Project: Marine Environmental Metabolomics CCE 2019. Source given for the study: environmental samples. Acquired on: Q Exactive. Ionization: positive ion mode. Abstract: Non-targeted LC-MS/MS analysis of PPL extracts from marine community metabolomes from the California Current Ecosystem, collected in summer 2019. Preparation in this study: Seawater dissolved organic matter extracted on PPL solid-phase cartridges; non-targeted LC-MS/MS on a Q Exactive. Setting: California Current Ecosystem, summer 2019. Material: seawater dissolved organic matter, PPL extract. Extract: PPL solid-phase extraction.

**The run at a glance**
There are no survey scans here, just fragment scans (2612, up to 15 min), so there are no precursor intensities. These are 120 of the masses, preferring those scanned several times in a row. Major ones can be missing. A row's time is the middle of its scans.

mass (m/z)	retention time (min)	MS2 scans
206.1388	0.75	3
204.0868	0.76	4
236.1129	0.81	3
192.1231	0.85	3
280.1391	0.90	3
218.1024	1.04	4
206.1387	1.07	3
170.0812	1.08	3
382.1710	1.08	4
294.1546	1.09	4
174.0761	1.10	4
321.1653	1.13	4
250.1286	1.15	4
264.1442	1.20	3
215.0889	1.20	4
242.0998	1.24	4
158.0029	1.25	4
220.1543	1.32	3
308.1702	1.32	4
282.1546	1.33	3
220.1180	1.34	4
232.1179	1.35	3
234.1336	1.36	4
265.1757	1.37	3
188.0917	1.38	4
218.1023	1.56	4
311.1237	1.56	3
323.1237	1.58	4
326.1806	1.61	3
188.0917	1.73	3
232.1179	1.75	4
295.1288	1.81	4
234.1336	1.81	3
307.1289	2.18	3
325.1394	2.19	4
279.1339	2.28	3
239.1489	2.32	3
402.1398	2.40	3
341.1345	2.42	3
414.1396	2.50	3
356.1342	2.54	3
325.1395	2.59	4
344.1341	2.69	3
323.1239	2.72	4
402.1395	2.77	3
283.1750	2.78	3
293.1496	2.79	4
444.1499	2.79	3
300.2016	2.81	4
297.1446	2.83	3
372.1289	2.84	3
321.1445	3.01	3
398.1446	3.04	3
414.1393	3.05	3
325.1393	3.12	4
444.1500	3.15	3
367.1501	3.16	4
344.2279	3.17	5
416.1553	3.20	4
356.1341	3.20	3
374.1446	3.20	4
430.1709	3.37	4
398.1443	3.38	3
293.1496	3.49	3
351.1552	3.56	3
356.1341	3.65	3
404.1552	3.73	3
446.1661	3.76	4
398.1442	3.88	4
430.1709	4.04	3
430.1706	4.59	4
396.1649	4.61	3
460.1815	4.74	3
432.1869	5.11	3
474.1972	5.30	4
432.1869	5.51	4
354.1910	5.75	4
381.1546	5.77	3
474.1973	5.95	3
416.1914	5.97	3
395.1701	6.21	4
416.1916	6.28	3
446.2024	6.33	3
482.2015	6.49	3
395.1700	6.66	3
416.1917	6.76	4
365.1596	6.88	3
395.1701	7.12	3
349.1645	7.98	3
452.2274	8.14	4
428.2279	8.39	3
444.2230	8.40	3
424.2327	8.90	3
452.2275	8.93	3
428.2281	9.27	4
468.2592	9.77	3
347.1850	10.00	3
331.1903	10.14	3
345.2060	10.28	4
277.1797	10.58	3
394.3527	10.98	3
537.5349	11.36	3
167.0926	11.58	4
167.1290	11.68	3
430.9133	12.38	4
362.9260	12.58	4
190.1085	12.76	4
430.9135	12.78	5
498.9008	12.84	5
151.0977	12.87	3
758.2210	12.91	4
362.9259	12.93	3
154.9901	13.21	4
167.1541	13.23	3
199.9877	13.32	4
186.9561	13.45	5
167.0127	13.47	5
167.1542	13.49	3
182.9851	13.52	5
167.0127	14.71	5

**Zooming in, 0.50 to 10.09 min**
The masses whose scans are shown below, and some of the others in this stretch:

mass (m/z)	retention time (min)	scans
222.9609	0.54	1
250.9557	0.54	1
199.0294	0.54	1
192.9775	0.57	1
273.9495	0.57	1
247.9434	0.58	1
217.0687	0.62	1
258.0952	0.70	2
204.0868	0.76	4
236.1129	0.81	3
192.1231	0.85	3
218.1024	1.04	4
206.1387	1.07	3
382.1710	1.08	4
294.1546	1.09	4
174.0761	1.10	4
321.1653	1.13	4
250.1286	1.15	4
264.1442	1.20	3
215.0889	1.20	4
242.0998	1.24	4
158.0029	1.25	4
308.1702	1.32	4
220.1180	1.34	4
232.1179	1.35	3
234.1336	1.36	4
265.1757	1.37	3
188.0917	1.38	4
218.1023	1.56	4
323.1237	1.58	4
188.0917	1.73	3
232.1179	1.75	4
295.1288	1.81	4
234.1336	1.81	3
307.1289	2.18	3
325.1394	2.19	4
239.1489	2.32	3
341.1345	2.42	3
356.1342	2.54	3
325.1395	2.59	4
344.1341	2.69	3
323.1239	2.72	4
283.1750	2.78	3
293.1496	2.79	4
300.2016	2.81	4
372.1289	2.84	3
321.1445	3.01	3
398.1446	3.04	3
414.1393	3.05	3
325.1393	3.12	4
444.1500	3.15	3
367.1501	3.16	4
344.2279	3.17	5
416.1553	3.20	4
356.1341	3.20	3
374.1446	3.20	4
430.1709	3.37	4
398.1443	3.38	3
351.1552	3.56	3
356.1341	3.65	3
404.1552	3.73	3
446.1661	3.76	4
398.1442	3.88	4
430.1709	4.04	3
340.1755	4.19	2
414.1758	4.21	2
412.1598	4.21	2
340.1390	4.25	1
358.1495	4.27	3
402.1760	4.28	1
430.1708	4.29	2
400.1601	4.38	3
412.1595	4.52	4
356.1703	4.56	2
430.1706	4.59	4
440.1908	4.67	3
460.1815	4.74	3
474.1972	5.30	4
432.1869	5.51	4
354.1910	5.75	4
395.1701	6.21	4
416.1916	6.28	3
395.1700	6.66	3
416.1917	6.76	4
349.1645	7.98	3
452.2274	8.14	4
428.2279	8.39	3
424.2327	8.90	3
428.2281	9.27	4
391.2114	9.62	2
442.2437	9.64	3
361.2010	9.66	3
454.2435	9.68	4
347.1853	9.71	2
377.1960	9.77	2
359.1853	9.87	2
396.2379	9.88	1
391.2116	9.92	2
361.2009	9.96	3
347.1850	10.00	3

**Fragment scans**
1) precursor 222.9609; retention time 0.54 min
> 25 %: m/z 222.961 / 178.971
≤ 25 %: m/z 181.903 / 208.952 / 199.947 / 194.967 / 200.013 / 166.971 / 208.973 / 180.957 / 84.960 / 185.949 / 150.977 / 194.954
Reads as inorganic or metal-containing ion. Estimated probability 0.80.

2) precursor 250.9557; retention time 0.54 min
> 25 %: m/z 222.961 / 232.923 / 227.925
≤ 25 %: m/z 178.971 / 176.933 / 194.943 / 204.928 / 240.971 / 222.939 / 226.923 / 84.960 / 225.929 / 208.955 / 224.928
Reads as inorganic or metal-containing ion. Estimated probability 0.80.

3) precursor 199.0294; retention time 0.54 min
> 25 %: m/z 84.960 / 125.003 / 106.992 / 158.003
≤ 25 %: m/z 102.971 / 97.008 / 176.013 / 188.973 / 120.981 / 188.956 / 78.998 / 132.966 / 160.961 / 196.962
Reads as calcium adduct ion (CaC8H7N4+). Estimated probability 0.72.

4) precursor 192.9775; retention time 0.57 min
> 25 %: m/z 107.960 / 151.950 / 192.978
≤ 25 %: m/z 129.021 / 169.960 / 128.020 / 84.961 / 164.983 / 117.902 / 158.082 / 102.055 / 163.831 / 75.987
Reads as calcium adduct ion (CaC3H4N3O3Na+). Estimated probability 0.76.

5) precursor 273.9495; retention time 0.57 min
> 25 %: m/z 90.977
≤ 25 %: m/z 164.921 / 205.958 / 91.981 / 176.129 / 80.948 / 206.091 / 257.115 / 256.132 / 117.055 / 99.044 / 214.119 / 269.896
Reads as inorganic or metal-containing ion. Estimated probability 0.80.

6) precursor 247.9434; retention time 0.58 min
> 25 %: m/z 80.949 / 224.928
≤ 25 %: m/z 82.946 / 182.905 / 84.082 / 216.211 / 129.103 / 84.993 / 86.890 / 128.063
Reads as inorganic or metal-containing ion. Estimated probability 0.65.

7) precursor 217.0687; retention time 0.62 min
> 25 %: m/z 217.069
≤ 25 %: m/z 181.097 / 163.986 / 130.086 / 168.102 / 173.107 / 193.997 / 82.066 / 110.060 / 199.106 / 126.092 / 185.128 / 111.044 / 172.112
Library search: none. Formula: undetermined. Small ions: 110.060 C6H8NO+, 82.066 C5H8N+.

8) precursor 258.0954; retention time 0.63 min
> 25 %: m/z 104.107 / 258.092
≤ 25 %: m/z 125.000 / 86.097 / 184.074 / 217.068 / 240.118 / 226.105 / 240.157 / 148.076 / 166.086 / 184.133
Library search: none. Candidate ion formulas, none certain: C15H16NOS+ 0.21. Small ions: 104.107 C5H14NO+, 86.097 C5H12N+. Commonly read as 104.107 (choline), though other structures fit.

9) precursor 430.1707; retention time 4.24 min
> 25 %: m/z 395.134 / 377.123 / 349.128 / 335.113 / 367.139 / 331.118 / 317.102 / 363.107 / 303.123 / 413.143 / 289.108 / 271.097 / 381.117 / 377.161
Ion C19H28NO10+, likely [M+NH4]+ of C19H24O10; structure open. Estimated probability 0.98.
Peaks:
271.097 C16H15O4+
289.108 C16H17O5+
303.123 C17H19O5+
317.102 C17H17O6+
331.118 C18H19O6+
335.113 C17H19O7+
349.128 C18H21O7+
367.139 C18H23O8+ (loss of CH5NO2)
377.123 C19H21O8+ (loss of 2 H2O + NH3)
395.134 C19H23O9+ (loss of H2O + NH3)

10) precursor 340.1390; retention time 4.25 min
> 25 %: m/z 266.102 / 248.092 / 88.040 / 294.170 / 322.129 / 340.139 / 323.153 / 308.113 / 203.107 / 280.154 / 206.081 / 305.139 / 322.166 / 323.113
The ion is C16H22NO7+. Estimated probability 0.99.
Peaks:
88.040 C3H6NO2+
203.107 C13H15O2+
206.081 C11H12NO3+
248.092 C13H14NO4+ (loss of C3H8O3)
266.102 C13H16NO5+ (loss of C3H6O2)
308.113 C15H18NO6+ (loss of CH4O)
322.129 C16H20NO6+ (loss of H2O)
323.113 C16H19O7+ (loss of NH3)
340.139 C16H22NO7+ precursor

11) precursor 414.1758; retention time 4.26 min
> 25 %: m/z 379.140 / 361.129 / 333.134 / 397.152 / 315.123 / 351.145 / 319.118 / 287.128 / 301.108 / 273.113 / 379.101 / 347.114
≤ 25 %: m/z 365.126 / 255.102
Ion C19H28NO9+, likely [M+NH4]+ of C19H24O9; structure open. Estimated probability 0.97.
Peaks:
255.102 C16H15O3+
273.113 C16H17O4+
287.128 C17H19O4+
301.108 C17H17O5+
315.123 C18H19O5+
319.118 C17H19O6+
333.134 C18H21O6+
347.114 C18H19O7+
351.145 C18H23O7+ (loss of CH5NO2)
361.129 C19H21O7+ (loss of 2 H2O + NH3)
365.126 C18H21O8+
379.140 C19H23O8+ (loss of H2O + NH3)
397.152 C19H25O9+ (loss of NH3)

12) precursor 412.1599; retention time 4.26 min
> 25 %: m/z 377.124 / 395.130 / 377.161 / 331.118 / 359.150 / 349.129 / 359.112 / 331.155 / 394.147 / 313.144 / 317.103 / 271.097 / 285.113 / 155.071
The ion is C19H26NO9+. Estimated probability 0.94.
Peaks:
155.071 C8H11O3+
271.097 C16H15O4+
285.113 C17H17O4+
317.103 C17H17O6+
331.118 C18H19O6+
349.129 C18H21O7+ (loss of CH5NO2)
377.124 C19H21O8+ (loss of H2O + NH3)

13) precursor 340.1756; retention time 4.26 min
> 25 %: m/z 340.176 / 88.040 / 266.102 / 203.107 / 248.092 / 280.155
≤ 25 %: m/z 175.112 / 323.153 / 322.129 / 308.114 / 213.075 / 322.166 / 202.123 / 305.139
Ion C17H26NO6+, likely [M+H]+ of C17H25NO6; structure open. Estimated probability 0.72.
Peaks:
88.040 C3H6NO2+
175.112 C12H15O+
202.123 C13H16NO+
203.107 C13H15O2+
266.102 C13H16NO5+ (loss of C4H10O)
280.155 C15H22NO4+ (loss of C2H4O2)
305.139 C17H21O5+ (loss of H2O + NH3)
322.166 C17H24NO5+ (loss of H2O)
340.176 C17H26NO6+ precursor

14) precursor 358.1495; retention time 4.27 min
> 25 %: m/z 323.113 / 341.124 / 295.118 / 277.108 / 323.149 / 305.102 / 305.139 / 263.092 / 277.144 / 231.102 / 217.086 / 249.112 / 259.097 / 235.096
The ion is C16H24NO8+. Estimated probability 1.00.
Peaks:
217.086 C13H13O3+
231.102 C14H15O3+
235.096 C13H15O4+
259.097 C15H15O4+
263.092 C14H15O5+
277.108 C15H17O5+
295.118 C15H19O6+ (loss of CH5NO2)
305.102 C16H17O6+ (loss of 2 H2O + NH3)
323.113 C16H19O7+ (loss of H2O + NH3)
341.124 C16H21O8+ (loss of NH3)

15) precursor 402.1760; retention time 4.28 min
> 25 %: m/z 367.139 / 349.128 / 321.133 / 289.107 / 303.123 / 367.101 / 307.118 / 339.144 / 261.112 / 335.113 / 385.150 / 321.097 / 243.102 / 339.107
Ion C18H28NO9+, likely [M+NH4]+ of C18H24O9; structure open. Estimated probability 0.99.
Peaks:
243.102 C15H15O3+
261.112 C15H17O4+
289.107 C16H17O5+
303.123 C17H19O5+
307.118 C16H19O6+
321.097 C16H17O7+
321.133 C17H21O6+
335.113 C17H19O7+
339.144 C17H23O7+ (loss of CH5NO2)
349.128 C18H21O7+ (loss of 2 H2O + NH3)
367.139 C18H23O8+ (loss of H2O + NH3)
385.150 C18H25O9+ (loss of NH3)

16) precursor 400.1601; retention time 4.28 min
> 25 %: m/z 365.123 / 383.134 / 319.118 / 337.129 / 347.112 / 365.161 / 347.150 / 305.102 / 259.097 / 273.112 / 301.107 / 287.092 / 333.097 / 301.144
The ion is C18H26NO9+. Estimated probability 1.00.
Peaks:
259.097 C15H15O4+
273.112 C16H17O4+
287.092 C16H15O5+
301.107 C17H17O5+
305.102 C16H17O6+
319.118 C17H19O6+
333.097 C17H17O7+
337.129 C17H21O7+ (loss of CH5NO2)
347.112 C18H19O7+ (loss of 2 H2O + NH3)
365.123 C18H21O8+ (loss of H2O + NH3)
383.134 C18H23O9+ (loss of NH3)

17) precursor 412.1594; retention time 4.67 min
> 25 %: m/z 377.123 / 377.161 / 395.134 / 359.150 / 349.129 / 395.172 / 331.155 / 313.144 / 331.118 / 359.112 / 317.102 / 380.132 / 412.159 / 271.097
The ion is C19H26NO9+. Estimated probability 0.94.
Peaks:
271.097 C16H15O4+
317.102 C17H17O6+
331.118 C18H19O6+
349.129 C18H21O7+ (loss of CH5NO2)
359.112 C19H19O7+ (loss of 2 H2O + NH3)
377.123 C19H21O8+ (loss of H2O + NH3)
395.134 C19H23O9+ (loss of NH3)
412.159 C19H26NO9+ precursor

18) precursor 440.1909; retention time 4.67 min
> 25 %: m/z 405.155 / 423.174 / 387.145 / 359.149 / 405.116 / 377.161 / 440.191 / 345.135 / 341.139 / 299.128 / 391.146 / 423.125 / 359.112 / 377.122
Ion C21H30NO9+, likely [M+NH4]+ of C21H26O9; structure open. Estimated probability 0.93.
Peaks:
299.128 C18H19O4+
341.139 C20H21O5+
345.135 C19H21O6+
359.149 C20H23O6+
377.161 C20H25O7+ (loss of CH5NO2)
387.145 C21H23O7+ (loss of 2 H2O + NH3)
405.155 C21H25O8+ (loss of H2O + NH3)
440.191 C21H30NO9+ precursor

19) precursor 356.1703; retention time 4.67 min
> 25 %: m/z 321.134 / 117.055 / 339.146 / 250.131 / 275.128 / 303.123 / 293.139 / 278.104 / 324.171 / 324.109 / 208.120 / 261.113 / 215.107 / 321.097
The ion is C17H26NO7+. Estimated probability 1.00.
Peaks:
117.055 C5H9O3+
215.107 C14H15O2+
261.113 C15H17O4+
275.128 C16H19O4+
278.104 C14H16NO5+
293.139 C16H21O5+ (loss of CH5NO2)
303.123 C17H19O5+ (loss of 2 H2O + NH3)
321.134 C17H21O6+ (loss of H2O + NH3)
339.146 C17H23O7+ (loss of NH3)

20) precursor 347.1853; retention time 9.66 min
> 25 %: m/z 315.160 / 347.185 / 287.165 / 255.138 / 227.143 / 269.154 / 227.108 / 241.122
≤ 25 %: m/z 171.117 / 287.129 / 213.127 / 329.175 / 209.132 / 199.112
The ion is C20H27O5+. Estimated probability 1.00.
Peaks:
171.117 C13H15+
199.112 C14H15O+
209.132 C16H17+
213.127 C15H17O+
227.108 C15H15O2+
227.143 C16H19O+
241.122 C16H17O2+
255.138 C17H19O2+ (loss of C3H8O3)
269.154 C18H21O2+ (loss of C2H6O3)
287.129 C17H19O4+ (loss of C3H8O)
287.165 C18H23O3+ (loss of C2H4O2)
315.160 C19H23O4+ (loss of CH4O)
329.175 C20H25O4+ (loss of H2O)
347.185 C20H27O5+ precursor

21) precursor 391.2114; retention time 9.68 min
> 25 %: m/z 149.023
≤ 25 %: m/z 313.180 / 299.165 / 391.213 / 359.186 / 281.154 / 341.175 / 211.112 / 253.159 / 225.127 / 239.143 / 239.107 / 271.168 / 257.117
The ion is C22H31O6+. Estimated probability 1.00.
Peaks:
149.023 C8H5O3+
211.112 C15H15O+
225.127 C16H17O+
253.159 C18H21O+
257.117 C16H17O3+
281.154 C19H21O2+
299.165 C19H23O3+ (loss of C3H8O3)
313.180 C20H25O3+ (loss of C2H6O3)
341.175 C21H25O4+
359.186 C21H27O5+ (loss of CH4O)
391.213 C22H31O6+ precursor

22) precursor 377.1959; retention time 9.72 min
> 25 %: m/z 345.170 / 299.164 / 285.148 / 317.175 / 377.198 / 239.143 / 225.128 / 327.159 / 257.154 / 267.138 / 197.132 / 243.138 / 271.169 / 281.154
The ion is C21H29O6+. Estimated probability 1.00.
Peaks:
197.132 C15H17+
225.128 C16H17O+
239.143 C17H19O+
243.138 C16H19O2+
257.154 C17H21O2+
271.169 C18H23O2+
281.154 C19H21O2+
285.148 C18H21O3+ (loss of C3H8O3)
299.164 C19H23O3+ (loss of C2H6O3)
317.175 C19H25O4+ (loss of C2H4O2)
327.159 C20H23O4+
345.170 C20H25O5+ (loss of CH4O)
377.198 C21H29O6+ precursor

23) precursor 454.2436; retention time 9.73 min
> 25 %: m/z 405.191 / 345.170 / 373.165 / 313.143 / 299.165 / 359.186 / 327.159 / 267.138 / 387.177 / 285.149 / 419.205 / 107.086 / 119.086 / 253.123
Ion C23H36NO8+, likely [M+NH4]+ of C23H32O8; structure open. Estimated probability 0.97.
Peaks:
107.086 C8H11+
119.086 C9H11+
327.159 C20H23O4+
345.170 C20H25O5+
359.186 C21H27O5+
373.165 C21H25O6+
405.191 C22H29O7+

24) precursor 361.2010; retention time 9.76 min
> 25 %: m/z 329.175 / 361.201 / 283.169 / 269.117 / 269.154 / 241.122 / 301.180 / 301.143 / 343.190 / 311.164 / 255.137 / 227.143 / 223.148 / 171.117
The ion is C21H29O5+. Estimated probability 1.00.
Peaks:
171.117 C13H15+
223.148 C17H19+
241.122 C16H17O2+
269.154 C18H21O2+ (loss of C3H8O3)
283.169 C19H23O2+ (loss of C2H6O3)
301.180 C19H25O3+ (loss of C2H4O2)
311.164 C20H23O3+
329.175 C20H25O4+ (loss of CH4O)
343.190 C21H27O4+ (loss of H2O)
361.201 C21H29O5+ precursor

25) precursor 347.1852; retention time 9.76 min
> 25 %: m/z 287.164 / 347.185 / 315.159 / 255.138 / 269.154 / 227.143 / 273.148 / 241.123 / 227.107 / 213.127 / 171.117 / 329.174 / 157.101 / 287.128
The ion is C20H27O5+. Estimated probability 1.00.
Peaks:
157.101 C12H13+
171.117 C13H15+
213.127 C15H17O+
227.107 C15H15O2+
227.143 C16H19O+
241.123 C16H17O2+
255.138 C17H19O2+ (loss of C3H8O3)
269.154 C18H21O2+ (loss of C2H6O3)
273.148 C17H21O3+ (loss of C3H6O2)
287.128 C17H19O4+ (loss of C3H8O)
287.164 C18H23O3+ (loss of C2H4O2)
315.159 C19H23O4+ (loss of CH4O)
329.174 C20H25O4+ (loss of H2O)
347.185 C20H27O5+ precursor

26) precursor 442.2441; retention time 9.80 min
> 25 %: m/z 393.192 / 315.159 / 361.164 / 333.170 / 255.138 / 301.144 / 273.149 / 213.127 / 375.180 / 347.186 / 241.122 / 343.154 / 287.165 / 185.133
Ion C22H36NO8+, likely [M+NH4]+ of C22H32O8; structure open. Estimated probability 0.98.
Peaks:
185.133 C14H17+
213.127 C15H17O+
241.122 C16H17O2+
315.159 C19H23O4+
333.170 C19H25O5+
343.154 C20H23O5+
347.186 C20H27O5+
361.164 C20H25O6+
375.180 C21H27O6+
393.192 C21H29O7+

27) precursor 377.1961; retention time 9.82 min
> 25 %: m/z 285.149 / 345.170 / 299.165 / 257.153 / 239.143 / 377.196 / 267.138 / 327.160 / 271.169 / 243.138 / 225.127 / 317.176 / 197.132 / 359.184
The ion is C21H29O6+. Estimated probability 1.00.
Peaks:
197.132 C15H17+
225.127 C16H17O+
243.138 C16H19O2+
257.153 C17H21O2+
267.138 C18H19O2+
271.169 C18H23O2+
285.149 C18H21O3+ (loss of C3H8O3)
299.165 C19H23O3+ (loss of C2H6O3)
317.176 C19H25O4+ (loss of C2H4O2)
327.160 C20H23O4+
345.170 C20H25O5+ (loss of CH4O)
377.196 C21H29O6+ precursor

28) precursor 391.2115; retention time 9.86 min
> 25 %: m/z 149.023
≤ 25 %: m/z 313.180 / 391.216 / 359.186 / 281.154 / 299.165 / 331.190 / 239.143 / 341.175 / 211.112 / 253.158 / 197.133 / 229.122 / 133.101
The ion is C22H31O6+. Estimated probability 1.00.
Peaks:
133.101 C10H13+
149.023 C8H5O3+
197.133 C15H17+
211.112 C15H15O+
239.143 C17H19O+
253.158 C18H21O+
281.154 C19H21O2+
299.165 C19H23O3+ (loss of C3H8O3)
313.180 C20H25O3+ (loss of C2H6O3)
331.190 C20H27O4+ (loss of C2H4O2)
341.175 C21H25O4+
359.186 C21H27O5+ (loss of CH4O)
391.216 C22H31O6+ precursor

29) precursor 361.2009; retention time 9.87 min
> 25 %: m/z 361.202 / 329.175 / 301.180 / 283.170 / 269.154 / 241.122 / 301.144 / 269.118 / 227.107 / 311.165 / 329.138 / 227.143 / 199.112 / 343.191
The ion is C21H29O5+. Estimated probability 0.99.
Peaks:
199.112 C14H15O+
227.107 C15H15O2+
241.122 C16H17O2+
269.154 C18H21O2+ (loss of C3H8O3)
283.170 C19H23O2+ (loss of C2H6O3)
301.144 C18H21O4+ (loss of C3H8O)
301.180 C19H25O3+ (loss of C2H4O2)
311.165 C20H23O3+
329.175 C20H25O4+ (loss of CH4O)
343.191 C21H27O4+ (loss of H2O)
361.202 C21H29O5+ precursor

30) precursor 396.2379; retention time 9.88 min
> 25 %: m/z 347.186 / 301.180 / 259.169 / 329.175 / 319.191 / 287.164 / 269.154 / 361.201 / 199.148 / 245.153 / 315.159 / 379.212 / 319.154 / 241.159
Ion C21H34NO6+, likely [M+NH4]+ of C21H30O6; structure open. Estimated probability 0.97.
Peaks:
199.148 C15H19+
259.169 C17H23O2+
269.154 C18H21O2+
287.164 C18H23O3+
301.180 C19H25O3+
315.159 C19H23O4+
319.191 C19H27O4+ (loss of C2H7NO2)
329.175 C20H25O4+
347.186 C20H27O5+
361.201 C21H29O5+ (loss of H2O + NH3)
379.212 C21H31O6+ (loss of NH3)

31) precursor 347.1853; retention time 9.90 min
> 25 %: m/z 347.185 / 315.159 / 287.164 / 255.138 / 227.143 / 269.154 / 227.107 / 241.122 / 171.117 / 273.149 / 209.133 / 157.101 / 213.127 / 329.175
The ion is C20H27O5+. Estimated probability 1.00.
Peaks:
157.101 C12H13+
171.117 C13H15+
209.133 C16H17+
227.107 C15H15O2+
227.143 C16H19O+
241.122 C16H17O2+
255.138 C17H19O2+ (loss of C3H8O3)
269.154 C18H21O2+ (loss of C2H6O3)
273.149 C17H21O3+ (loss of C3H6O2)
287.164 C18H23O3+ (loss of C2H4O2)
315.159 C19H23O4+ (loss of CH4O)
329.175 C20H25O4+ (loss of H2O)
347.185 C20H27O5+ precursor

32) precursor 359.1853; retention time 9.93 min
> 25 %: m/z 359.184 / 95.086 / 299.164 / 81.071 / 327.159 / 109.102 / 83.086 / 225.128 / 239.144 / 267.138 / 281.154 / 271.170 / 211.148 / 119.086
The ion is C21H27O5+. Estimated probability 1.00.
Peaks:
81.071 C6H9+
83.086 C6H11+
95.086 C7H11+
109.102 C8H13+
119.086 C9H11+
211.148 C16H19+
225.128 C16H17O+
239.144 C17H19O+
267.138 C18H19O2+ (loss of C3H8O3)
271.170 C18H23O2+ (loss of C3H4O3)
281.154 C19H21O2+ (loss of C2H6O3)
299.164 C19H23O3+ (loss of C2H4O2)
327.159 C20H23O4+ (loss of CH4O)
359.184 C21H27O5+ precursor

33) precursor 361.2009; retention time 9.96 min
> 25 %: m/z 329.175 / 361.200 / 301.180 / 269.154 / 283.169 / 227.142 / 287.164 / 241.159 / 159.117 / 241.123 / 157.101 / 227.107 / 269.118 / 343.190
The ion is C21H29O5+. Estimated probability 1.00.
Peaks:
157.101 C12H13+
159.117 C12H15+
227.107 C15H15O2+
241.123 C16H17O2+
241.159 C17H21O+
269.154 C18H21O2+ (loss of C3H8O3)
283.169 C19H23O2+ (loss of C2H6O3)
287.164 C18H23O3+ (loss of C3H6O2)
301.180 C19H25O3+ (loss of C2H4O2)
329.175 C20H25O4+ (loss of CH4O)
343.190 C21H27O4+ (loss of H2O)
361.200 C21H29O5+ precursor

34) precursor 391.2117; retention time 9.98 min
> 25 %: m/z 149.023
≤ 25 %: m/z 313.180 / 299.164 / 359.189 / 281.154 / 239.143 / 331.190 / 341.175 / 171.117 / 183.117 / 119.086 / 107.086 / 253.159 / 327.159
The ion is C22H31O6+. Estimated probability 1.00.
Peaks:
107.086 C8H11+
119.086 C9H11+
149.023 C8H5O3+
171.117 C13H15+
183.117 C14H15+
239.143 C17H19O+
253.159 C18H21O+
281.154 C19H21O2+
299.164 C19H23O3+ (loss of C3H8O3)
313.180 C20H25O3+ (loss of C2H6O3)
327.159 C20H23O4+
331.190 C20H27O4+ (loss of C2H4O2)
341.175 C21H25O4+

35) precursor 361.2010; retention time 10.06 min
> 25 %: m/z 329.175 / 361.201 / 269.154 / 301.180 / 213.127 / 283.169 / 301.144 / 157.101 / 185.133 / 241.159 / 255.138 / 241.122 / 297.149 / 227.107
The ion is C21H29O5+. Estimated probability 0.99.
Peaks:
157.101 C12H13+
185.133 C14H17+
213.127 C15H17O+
227.107 C15H15O2+
241.122 C16H17O2+
241.159 C17H21O+
255.138 C17H19O2+
269.154 C18H21O2+ (loss of C3H8O3)
283.169 C19H23O2+ (loss of C2H6O3)
297.149 C19H21O3+
301.144 C18H21O4+ (loss of C3H8O)
301.180 C19H25O3+ (loss of C2H4O2)
329.175 C20H25O4+ (loss of CH4O)
361.201 C21H29O5+ precursor

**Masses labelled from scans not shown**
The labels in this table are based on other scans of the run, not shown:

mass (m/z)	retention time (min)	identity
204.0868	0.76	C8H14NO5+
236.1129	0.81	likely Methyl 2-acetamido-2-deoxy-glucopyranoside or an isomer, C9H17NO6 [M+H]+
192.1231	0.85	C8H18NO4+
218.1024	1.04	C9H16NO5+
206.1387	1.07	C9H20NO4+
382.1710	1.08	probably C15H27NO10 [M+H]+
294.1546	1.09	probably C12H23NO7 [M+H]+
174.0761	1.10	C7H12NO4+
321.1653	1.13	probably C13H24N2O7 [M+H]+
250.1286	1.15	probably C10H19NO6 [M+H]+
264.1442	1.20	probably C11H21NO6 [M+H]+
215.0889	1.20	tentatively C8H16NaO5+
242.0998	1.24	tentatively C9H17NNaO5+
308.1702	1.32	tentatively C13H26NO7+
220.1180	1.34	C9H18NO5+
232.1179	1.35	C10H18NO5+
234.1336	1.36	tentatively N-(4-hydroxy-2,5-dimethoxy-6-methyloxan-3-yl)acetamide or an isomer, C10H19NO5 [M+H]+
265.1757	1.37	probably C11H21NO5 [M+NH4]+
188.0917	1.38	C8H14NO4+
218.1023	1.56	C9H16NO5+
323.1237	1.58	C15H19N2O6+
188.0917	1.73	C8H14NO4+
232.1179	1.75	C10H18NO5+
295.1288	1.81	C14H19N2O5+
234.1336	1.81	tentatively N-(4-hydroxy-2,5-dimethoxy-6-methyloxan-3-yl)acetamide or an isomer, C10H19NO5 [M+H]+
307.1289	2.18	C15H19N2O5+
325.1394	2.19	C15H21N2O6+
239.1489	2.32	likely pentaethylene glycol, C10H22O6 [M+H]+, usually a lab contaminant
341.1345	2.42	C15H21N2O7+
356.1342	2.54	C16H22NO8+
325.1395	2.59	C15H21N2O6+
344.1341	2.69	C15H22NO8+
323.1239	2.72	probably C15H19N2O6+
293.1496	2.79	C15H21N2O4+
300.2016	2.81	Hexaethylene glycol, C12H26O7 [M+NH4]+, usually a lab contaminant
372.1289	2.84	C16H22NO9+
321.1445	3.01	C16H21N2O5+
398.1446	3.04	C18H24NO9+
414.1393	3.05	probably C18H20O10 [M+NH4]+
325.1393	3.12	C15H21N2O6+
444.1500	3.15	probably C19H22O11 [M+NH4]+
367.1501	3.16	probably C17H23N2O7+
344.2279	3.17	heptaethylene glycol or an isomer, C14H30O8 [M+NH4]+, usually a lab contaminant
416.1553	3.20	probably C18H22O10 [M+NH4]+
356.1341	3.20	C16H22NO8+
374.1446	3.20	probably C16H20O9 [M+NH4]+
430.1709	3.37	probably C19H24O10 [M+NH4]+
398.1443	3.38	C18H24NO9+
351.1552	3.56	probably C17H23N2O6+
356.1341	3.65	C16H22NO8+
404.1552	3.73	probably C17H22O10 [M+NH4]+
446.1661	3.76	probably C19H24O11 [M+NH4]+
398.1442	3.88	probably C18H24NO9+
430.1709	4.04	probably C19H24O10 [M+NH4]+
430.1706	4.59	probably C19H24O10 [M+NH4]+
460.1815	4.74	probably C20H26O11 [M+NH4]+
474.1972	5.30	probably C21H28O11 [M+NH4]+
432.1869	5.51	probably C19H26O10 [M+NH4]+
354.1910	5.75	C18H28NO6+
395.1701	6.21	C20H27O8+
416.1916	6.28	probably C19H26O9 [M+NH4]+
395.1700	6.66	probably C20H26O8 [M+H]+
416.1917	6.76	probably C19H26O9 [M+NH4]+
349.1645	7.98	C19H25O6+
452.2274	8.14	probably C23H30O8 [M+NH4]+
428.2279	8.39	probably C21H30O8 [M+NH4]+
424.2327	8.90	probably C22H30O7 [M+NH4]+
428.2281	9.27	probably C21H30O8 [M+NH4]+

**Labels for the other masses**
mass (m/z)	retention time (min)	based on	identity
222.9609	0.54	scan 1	probably an inorganic or metal-containing ion
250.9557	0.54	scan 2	probably an inorganic or metal-containing ion
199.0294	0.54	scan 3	probably a calcium adduct ion
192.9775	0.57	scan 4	probably a calcium adduct ion
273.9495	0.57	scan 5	probably an inorganic or metal-containing ion
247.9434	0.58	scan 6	probably an inorganic or metal-containing ion
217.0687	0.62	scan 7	no label
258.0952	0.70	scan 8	no label
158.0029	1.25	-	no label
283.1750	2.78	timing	probably [M+H]+ of the molecule that gives 300.2016 (Hexaethylene glycol), usually a lab contaminant
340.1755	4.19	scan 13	probably C17H25NO6 [M+H]+
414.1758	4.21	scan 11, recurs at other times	probably C19H24O9 [M+NH4]+ (perhaps background, or a peak's tail)
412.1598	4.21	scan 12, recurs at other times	C19H26NO9+ (perhaps background, or a peak's tail)
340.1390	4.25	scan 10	C16H22NO7+
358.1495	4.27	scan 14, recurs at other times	C16H24NO8+ (perhaps background, or a peak's tail)
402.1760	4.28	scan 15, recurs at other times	probably C18H24O9 [M+NH4]+ (perhaps background, or a peak's tail)
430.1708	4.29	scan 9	probably C19H24O10 [M+NH4]+
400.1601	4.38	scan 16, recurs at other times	C18H26NO9+ (perhaps background, or a peak's tail)
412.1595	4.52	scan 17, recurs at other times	C19H26NO9+ (perhaps background, or a peak's tail)
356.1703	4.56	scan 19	C17H26NO7+
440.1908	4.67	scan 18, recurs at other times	probably C21H26O9 [M+NH4]+ (perhaps background, or a peak's tail)
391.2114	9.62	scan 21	C22H31O6+
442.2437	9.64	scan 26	probably C22H32O8 [M+NH4]+
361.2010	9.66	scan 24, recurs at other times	C21H29O5+ (perhaps background, or a peak's tail)
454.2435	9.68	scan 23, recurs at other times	probably C23H32O8 [M+NH4]+ (perhaps background, or a peak's tail)
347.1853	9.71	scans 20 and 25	C20H27O5+
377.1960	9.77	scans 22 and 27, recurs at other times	C21H29O6+ (perhaps background, or a peak's tail)
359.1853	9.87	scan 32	C21H27O5+
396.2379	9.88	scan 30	probably C21H30O6 [M+NH4]+
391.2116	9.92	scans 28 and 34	C22H31O6+
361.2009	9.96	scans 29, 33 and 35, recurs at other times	C21H29O5+ (perhaps background, or a peak's tail)
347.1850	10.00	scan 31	C20H27O5+

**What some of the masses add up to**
- At 2.81 min, 2 masses probably come from one molecule, Hexaethylene glycol (C12H26O7), usually a lab contaminant: 300.2016 [M+NH4]+ and 283.1750 [M+H]+.